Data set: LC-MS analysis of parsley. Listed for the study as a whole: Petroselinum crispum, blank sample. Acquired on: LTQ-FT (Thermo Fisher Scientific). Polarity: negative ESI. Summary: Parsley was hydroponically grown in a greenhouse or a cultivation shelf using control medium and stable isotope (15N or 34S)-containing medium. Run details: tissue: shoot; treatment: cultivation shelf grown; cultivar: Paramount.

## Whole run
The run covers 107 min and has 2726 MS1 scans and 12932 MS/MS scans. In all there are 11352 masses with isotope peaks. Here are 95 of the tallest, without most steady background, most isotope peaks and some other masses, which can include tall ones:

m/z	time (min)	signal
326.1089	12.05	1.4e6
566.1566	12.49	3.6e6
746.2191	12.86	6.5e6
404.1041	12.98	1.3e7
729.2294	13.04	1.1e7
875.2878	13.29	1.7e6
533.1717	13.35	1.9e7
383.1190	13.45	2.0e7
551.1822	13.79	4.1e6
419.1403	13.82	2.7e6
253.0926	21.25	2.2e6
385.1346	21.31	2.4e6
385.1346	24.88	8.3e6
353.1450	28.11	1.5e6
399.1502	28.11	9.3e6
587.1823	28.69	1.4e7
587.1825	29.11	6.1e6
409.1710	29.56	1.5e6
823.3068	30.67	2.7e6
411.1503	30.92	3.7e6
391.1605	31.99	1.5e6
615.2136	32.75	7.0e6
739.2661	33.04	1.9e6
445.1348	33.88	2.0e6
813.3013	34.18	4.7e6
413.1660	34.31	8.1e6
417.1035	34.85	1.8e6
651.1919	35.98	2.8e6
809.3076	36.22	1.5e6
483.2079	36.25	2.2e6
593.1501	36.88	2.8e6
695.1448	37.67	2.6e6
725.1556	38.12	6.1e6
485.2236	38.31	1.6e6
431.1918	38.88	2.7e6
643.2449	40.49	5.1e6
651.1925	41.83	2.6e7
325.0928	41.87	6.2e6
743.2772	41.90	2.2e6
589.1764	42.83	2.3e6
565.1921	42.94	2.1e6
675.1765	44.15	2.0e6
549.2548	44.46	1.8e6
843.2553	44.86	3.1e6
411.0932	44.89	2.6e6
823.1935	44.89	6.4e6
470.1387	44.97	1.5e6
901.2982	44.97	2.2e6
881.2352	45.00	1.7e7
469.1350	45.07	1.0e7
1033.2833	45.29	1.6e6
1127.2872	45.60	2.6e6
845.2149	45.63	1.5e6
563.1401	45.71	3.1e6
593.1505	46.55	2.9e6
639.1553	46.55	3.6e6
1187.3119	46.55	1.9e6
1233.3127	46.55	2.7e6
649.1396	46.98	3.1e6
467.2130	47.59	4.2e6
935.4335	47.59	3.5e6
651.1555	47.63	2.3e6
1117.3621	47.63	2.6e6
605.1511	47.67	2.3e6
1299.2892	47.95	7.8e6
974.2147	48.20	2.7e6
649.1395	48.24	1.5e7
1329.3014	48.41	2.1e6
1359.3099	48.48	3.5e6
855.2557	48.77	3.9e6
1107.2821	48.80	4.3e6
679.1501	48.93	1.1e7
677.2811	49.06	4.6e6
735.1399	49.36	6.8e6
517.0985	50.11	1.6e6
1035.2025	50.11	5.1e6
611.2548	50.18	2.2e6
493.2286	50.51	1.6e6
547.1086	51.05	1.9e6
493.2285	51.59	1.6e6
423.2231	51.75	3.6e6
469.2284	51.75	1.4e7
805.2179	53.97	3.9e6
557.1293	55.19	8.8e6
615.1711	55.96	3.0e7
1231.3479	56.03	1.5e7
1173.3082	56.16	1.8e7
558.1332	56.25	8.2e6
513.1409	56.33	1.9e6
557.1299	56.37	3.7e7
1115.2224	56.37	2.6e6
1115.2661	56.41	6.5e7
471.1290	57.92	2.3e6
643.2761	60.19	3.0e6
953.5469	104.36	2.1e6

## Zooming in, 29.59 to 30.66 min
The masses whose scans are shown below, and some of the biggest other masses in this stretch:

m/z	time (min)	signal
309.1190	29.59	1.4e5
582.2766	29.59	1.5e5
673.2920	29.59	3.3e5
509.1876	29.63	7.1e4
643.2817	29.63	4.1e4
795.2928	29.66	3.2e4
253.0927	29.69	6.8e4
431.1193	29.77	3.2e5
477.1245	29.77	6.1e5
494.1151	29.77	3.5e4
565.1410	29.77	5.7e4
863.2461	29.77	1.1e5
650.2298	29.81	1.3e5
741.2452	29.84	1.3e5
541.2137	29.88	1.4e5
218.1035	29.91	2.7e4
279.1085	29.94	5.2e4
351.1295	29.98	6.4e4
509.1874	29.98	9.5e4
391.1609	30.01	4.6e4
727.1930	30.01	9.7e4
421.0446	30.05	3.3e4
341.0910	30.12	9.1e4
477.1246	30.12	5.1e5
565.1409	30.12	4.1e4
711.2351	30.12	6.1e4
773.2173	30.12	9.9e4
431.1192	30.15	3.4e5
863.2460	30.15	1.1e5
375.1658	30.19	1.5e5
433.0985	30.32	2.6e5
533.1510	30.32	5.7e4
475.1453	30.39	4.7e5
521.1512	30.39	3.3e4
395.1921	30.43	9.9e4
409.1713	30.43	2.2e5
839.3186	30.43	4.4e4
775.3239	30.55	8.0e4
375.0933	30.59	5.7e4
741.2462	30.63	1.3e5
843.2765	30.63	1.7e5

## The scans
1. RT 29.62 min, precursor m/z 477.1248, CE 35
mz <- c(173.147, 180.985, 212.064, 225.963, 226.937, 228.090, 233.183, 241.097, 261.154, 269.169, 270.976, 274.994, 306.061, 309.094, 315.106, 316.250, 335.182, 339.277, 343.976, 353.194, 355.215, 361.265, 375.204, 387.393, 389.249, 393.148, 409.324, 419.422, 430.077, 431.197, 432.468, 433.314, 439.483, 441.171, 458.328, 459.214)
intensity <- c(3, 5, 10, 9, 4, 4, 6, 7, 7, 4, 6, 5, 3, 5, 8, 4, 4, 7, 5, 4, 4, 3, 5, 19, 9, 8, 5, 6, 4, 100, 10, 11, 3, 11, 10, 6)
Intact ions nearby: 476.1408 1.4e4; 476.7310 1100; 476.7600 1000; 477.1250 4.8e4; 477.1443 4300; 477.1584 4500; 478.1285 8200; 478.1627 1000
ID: Best ion formula, uncertain: C19H25O14-. This scan alone may not settle the call. Much of the strong signal is not assigned to this ion.

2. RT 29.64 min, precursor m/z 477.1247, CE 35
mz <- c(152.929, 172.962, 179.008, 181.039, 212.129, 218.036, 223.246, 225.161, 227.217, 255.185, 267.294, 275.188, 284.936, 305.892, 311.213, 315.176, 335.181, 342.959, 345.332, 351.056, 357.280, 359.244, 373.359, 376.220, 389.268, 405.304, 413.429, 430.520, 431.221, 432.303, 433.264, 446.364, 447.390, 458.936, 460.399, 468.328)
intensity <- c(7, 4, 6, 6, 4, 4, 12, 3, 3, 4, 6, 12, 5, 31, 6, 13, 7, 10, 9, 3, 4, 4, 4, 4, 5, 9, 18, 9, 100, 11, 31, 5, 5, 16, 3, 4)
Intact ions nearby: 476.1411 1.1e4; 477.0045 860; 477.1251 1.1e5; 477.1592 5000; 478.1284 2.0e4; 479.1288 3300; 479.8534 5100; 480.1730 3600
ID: Best ion formula, uncertain: C19H25O14-. This scan alone may not settle the call. Much of the strong signal is not assigned to this ion.

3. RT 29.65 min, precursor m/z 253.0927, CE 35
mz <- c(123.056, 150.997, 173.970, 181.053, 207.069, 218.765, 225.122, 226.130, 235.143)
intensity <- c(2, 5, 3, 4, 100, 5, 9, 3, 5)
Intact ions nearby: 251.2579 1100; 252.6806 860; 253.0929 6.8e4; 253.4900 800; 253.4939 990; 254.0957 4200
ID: Best ion formula, uncertain: C9H17O8-. Much of the strong signal is not assigned to this ion.

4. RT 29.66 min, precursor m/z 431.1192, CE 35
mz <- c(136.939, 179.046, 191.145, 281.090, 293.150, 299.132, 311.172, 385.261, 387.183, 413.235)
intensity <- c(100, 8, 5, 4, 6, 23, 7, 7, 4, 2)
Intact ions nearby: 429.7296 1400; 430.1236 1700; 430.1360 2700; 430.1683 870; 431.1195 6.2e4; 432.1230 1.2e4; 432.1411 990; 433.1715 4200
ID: Appears at about the same time as scan 1, and together they fit one molecule, C18H24O12, as [M+HCOO]- there and [M-H]- here. So this ion is probably C18H23O12-.

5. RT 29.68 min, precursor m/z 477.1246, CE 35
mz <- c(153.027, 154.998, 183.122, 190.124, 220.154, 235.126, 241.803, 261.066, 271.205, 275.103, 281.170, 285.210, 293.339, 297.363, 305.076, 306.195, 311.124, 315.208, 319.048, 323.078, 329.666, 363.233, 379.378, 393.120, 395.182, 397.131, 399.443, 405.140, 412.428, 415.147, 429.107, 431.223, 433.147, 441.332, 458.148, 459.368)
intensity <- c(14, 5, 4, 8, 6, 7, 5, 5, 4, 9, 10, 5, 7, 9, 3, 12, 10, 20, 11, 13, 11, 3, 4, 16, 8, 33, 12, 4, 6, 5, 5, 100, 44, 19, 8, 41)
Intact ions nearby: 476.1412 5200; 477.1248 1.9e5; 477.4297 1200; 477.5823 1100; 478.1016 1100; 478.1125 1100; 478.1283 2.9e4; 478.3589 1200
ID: Best ion formula, uncertain: C19H25O14-. This scan alone may not settle the call. Much of the strong signal is not assigned to this ion.

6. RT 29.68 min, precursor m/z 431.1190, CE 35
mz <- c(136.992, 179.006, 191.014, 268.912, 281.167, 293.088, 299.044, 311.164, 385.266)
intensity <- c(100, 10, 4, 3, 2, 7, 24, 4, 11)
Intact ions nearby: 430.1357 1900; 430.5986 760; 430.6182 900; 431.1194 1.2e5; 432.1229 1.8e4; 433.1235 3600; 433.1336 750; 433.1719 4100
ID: Comes out with scan 1, and the two masses fit one molecule, C18H24O12, as [M+HCOO]- there and [M-H]- here. The ion is then C18H23O12-.

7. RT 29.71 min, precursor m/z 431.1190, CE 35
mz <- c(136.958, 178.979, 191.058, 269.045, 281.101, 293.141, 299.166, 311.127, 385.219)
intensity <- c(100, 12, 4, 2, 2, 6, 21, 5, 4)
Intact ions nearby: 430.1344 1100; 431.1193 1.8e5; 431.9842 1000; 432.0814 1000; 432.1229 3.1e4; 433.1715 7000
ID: Comes out with scan 1, and the two masses fit one molecule, C18H24O12, as [M+HCOO]- there and [M-H]- here. That would make the ion C18H23O12-.

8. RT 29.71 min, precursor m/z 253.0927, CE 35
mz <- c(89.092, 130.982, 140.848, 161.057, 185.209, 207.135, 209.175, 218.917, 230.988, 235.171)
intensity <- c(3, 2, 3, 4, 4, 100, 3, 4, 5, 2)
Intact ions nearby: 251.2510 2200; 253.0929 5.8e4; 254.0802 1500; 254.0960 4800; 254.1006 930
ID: Best ion formula, uncertain: C9H17O8-. Much of the strong signal is not assigned to this ion.

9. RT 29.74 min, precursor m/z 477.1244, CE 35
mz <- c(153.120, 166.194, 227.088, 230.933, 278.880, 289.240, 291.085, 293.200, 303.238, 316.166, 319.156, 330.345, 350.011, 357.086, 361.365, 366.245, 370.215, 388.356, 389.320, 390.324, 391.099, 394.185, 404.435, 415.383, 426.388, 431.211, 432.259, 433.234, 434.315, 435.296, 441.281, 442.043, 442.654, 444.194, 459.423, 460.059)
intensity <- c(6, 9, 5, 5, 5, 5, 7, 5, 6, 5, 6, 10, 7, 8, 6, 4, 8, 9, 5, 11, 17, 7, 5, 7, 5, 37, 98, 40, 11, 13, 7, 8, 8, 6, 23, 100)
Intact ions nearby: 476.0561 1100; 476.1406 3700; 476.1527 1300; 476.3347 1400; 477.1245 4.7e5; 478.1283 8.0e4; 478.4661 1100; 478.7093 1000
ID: Best ion formula, uncertain: C19H25O14-. Much of the strong signal is not assigned to this ion.

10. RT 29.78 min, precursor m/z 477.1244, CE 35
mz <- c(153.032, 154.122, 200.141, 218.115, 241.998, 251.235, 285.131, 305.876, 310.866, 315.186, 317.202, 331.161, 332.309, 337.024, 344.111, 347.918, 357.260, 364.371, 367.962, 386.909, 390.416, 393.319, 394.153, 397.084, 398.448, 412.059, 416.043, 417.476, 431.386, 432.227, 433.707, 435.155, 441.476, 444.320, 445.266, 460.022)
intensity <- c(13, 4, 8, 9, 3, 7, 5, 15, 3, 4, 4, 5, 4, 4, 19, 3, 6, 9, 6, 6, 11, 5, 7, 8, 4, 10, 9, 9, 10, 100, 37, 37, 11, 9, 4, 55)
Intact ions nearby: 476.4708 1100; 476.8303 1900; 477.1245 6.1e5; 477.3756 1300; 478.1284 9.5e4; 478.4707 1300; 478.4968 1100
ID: Best ion formula, uncertain: C19H25O14-. This scan alone may not settle the call. Much of the strong signal is not assigned to this ion.

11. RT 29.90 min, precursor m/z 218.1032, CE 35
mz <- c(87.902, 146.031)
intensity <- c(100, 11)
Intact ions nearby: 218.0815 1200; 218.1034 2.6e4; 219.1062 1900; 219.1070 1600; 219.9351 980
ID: Best ion formula, uncertain: C9H16NO5-. Much of the strong signal is not assigned to this ion.

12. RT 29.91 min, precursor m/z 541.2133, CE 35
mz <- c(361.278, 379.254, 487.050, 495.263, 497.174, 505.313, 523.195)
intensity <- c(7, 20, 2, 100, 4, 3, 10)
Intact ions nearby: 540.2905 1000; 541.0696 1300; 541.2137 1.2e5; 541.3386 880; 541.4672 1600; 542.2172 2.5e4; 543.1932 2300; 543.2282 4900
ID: Best ion formula, uncertain: C22H37O15-. This scan alone may not settle the call. Much of the strong signal is not assigned to this ion.

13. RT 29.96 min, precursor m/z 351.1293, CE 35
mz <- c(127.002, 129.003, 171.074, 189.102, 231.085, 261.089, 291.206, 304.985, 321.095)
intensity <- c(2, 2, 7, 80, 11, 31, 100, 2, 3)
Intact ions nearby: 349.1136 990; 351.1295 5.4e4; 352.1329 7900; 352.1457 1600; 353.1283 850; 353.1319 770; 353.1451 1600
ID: Best ion formula, uncertain: C14H23O10-. This scan alone may not settle the call. Much of the strong signal is not assigned to this ion.

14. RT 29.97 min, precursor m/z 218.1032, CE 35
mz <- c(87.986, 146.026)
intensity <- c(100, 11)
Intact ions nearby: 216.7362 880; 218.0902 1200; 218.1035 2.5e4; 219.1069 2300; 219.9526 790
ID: Best ion formula, uncertain: C9H16NO5-. Much of the strong signal is not assigned to this ion.

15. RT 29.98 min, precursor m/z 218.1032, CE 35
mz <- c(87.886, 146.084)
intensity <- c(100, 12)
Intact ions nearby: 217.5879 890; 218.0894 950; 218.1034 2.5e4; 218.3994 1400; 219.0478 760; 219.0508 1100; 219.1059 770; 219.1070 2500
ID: Best ion formula, uncertain: C9H16NO5-. Much of the strong signal is not assigned to this ion.

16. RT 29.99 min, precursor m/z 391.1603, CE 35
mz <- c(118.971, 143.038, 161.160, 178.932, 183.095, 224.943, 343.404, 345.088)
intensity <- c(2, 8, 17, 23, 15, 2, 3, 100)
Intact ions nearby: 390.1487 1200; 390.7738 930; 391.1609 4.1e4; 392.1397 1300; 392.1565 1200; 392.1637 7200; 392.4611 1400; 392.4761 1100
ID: Best ion formula, uncertain: C17H27O10-. Another ion of the same compound would help confirm this. Much of the strong signal is not assigned to this ion.

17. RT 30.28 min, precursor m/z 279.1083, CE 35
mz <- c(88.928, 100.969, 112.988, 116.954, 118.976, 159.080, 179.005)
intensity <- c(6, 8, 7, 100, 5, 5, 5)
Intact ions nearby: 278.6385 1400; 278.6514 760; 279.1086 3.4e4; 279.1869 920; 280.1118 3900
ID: Best ion formula, uncertain: C11H19O8-. This scan alone may not settle the call. Much of the strong signal is not assigned to this ion.

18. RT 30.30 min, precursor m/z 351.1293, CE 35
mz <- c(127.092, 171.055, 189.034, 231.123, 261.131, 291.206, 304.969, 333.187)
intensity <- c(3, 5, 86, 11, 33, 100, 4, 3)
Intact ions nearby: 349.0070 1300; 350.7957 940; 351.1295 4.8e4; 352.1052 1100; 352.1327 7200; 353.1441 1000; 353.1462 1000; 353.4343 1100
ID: The ion is C14H23O10-. This scan alone may not settle the call. Much of the strong signal is not assigned to this ion.

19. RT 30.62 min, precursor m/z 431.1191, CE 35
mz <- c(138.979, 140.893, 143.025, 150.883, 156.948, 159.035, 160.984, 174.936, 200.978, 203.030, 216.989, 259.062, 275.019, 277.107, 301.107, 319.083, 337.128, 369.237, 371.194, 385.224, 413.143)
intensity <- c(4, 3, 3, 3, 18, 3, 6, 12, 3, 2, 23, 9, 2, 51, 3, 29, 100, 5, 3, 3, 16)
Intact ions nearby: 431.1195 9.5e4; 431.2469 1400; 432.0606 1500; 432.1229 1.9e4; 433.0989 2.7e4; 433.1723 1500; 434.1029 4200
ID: Likely formula C18H24O12 ([M-H]-, ion C18H23O12-). This scan alone may not settle the call.
Assigned peaks:
319.083 C16H15O7-
277.107 C15H17O5-

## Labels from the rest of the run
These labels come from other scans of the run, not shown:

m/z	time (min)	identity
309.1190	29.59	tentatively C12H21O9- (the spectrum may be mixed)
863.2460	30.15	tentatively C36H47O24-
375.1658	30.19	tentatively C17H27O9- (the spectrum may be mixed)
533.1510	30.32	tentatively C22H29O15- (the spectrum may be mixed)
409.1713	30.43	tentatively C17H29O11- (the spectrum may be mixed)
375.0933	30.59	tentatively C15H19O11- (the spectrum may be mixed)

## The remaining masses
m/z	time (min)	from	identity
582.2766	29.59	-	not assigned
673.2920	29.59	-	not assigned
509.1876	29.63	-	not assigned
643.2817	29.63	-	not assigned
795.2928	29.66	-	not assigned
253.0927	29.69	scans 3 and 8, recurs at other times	tentatively C9H17O8- (the spectrum may be mixed) (perhaps background, or a peak's tail)
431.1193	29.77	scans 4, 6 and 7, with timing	probably [M-H]- of the molecule that gives 477.1245 (tentatively C18H24O12)
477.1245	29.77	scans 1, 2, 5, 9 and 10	tentatively C19H25O14- (the spectrum may be mixed), which with 431.1193, 494.1151 and 863.2461 fits [M+HCOO]- of C18H24O12
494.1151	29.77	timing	probably [M+NO3]- of the molecule that gives 477.1245 (tentatively C18H24O12)
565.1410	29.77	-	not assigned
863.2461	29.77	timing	probably [2M-H]- of the molecule that gives 477.1245 (tentatively C18H24O12)
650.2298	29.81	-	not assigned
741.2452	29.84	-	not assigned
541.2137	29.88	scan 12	tentatively C22H37O15- (the spectrum may be mixed)
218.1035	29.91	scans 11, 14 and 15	tentatively C9H16NO5- (the spectrum may be mixed)
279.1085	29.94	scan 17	tentatively C11H19O8- (the spectrum may be mixed)
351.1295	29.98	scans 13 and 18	tentatively C14H23O10- (the spectrum may be mixed)
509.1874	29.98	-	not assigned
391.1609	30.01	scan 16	tentatively C17H27O10- (the spectrum may be mixed)
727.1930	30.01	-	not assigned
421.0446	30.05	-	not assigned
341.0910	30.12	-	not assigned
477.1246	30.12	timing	probably [M+HCOO]- of the molecule that gives 431.1192 (C18H24O12)
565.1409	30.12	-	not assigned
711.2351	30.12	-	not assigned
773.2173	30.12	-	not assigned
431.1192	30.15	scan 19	probably C18H24O12 [M-H]-
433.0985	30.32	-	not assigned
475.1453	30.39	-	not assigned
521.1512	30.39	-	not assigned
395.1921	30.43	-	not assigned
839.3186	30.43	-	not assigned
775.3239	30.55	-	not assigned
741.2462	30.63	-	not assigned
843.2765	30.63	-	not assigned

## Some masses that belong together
- At 29.77 min, 4 masses probably come from one molecule, C18H24O12: 477.1245 [M+HCOO]-, 431.1193 [M-H]-, 494.1151 [M+NO3]- and 863.2461 [2M-H]-.
- At 30.15 min, 2 masses probably come from one molecule, C18H24O12: 431.1192 [M-H]- and 477.1246 [M+HCOO]-.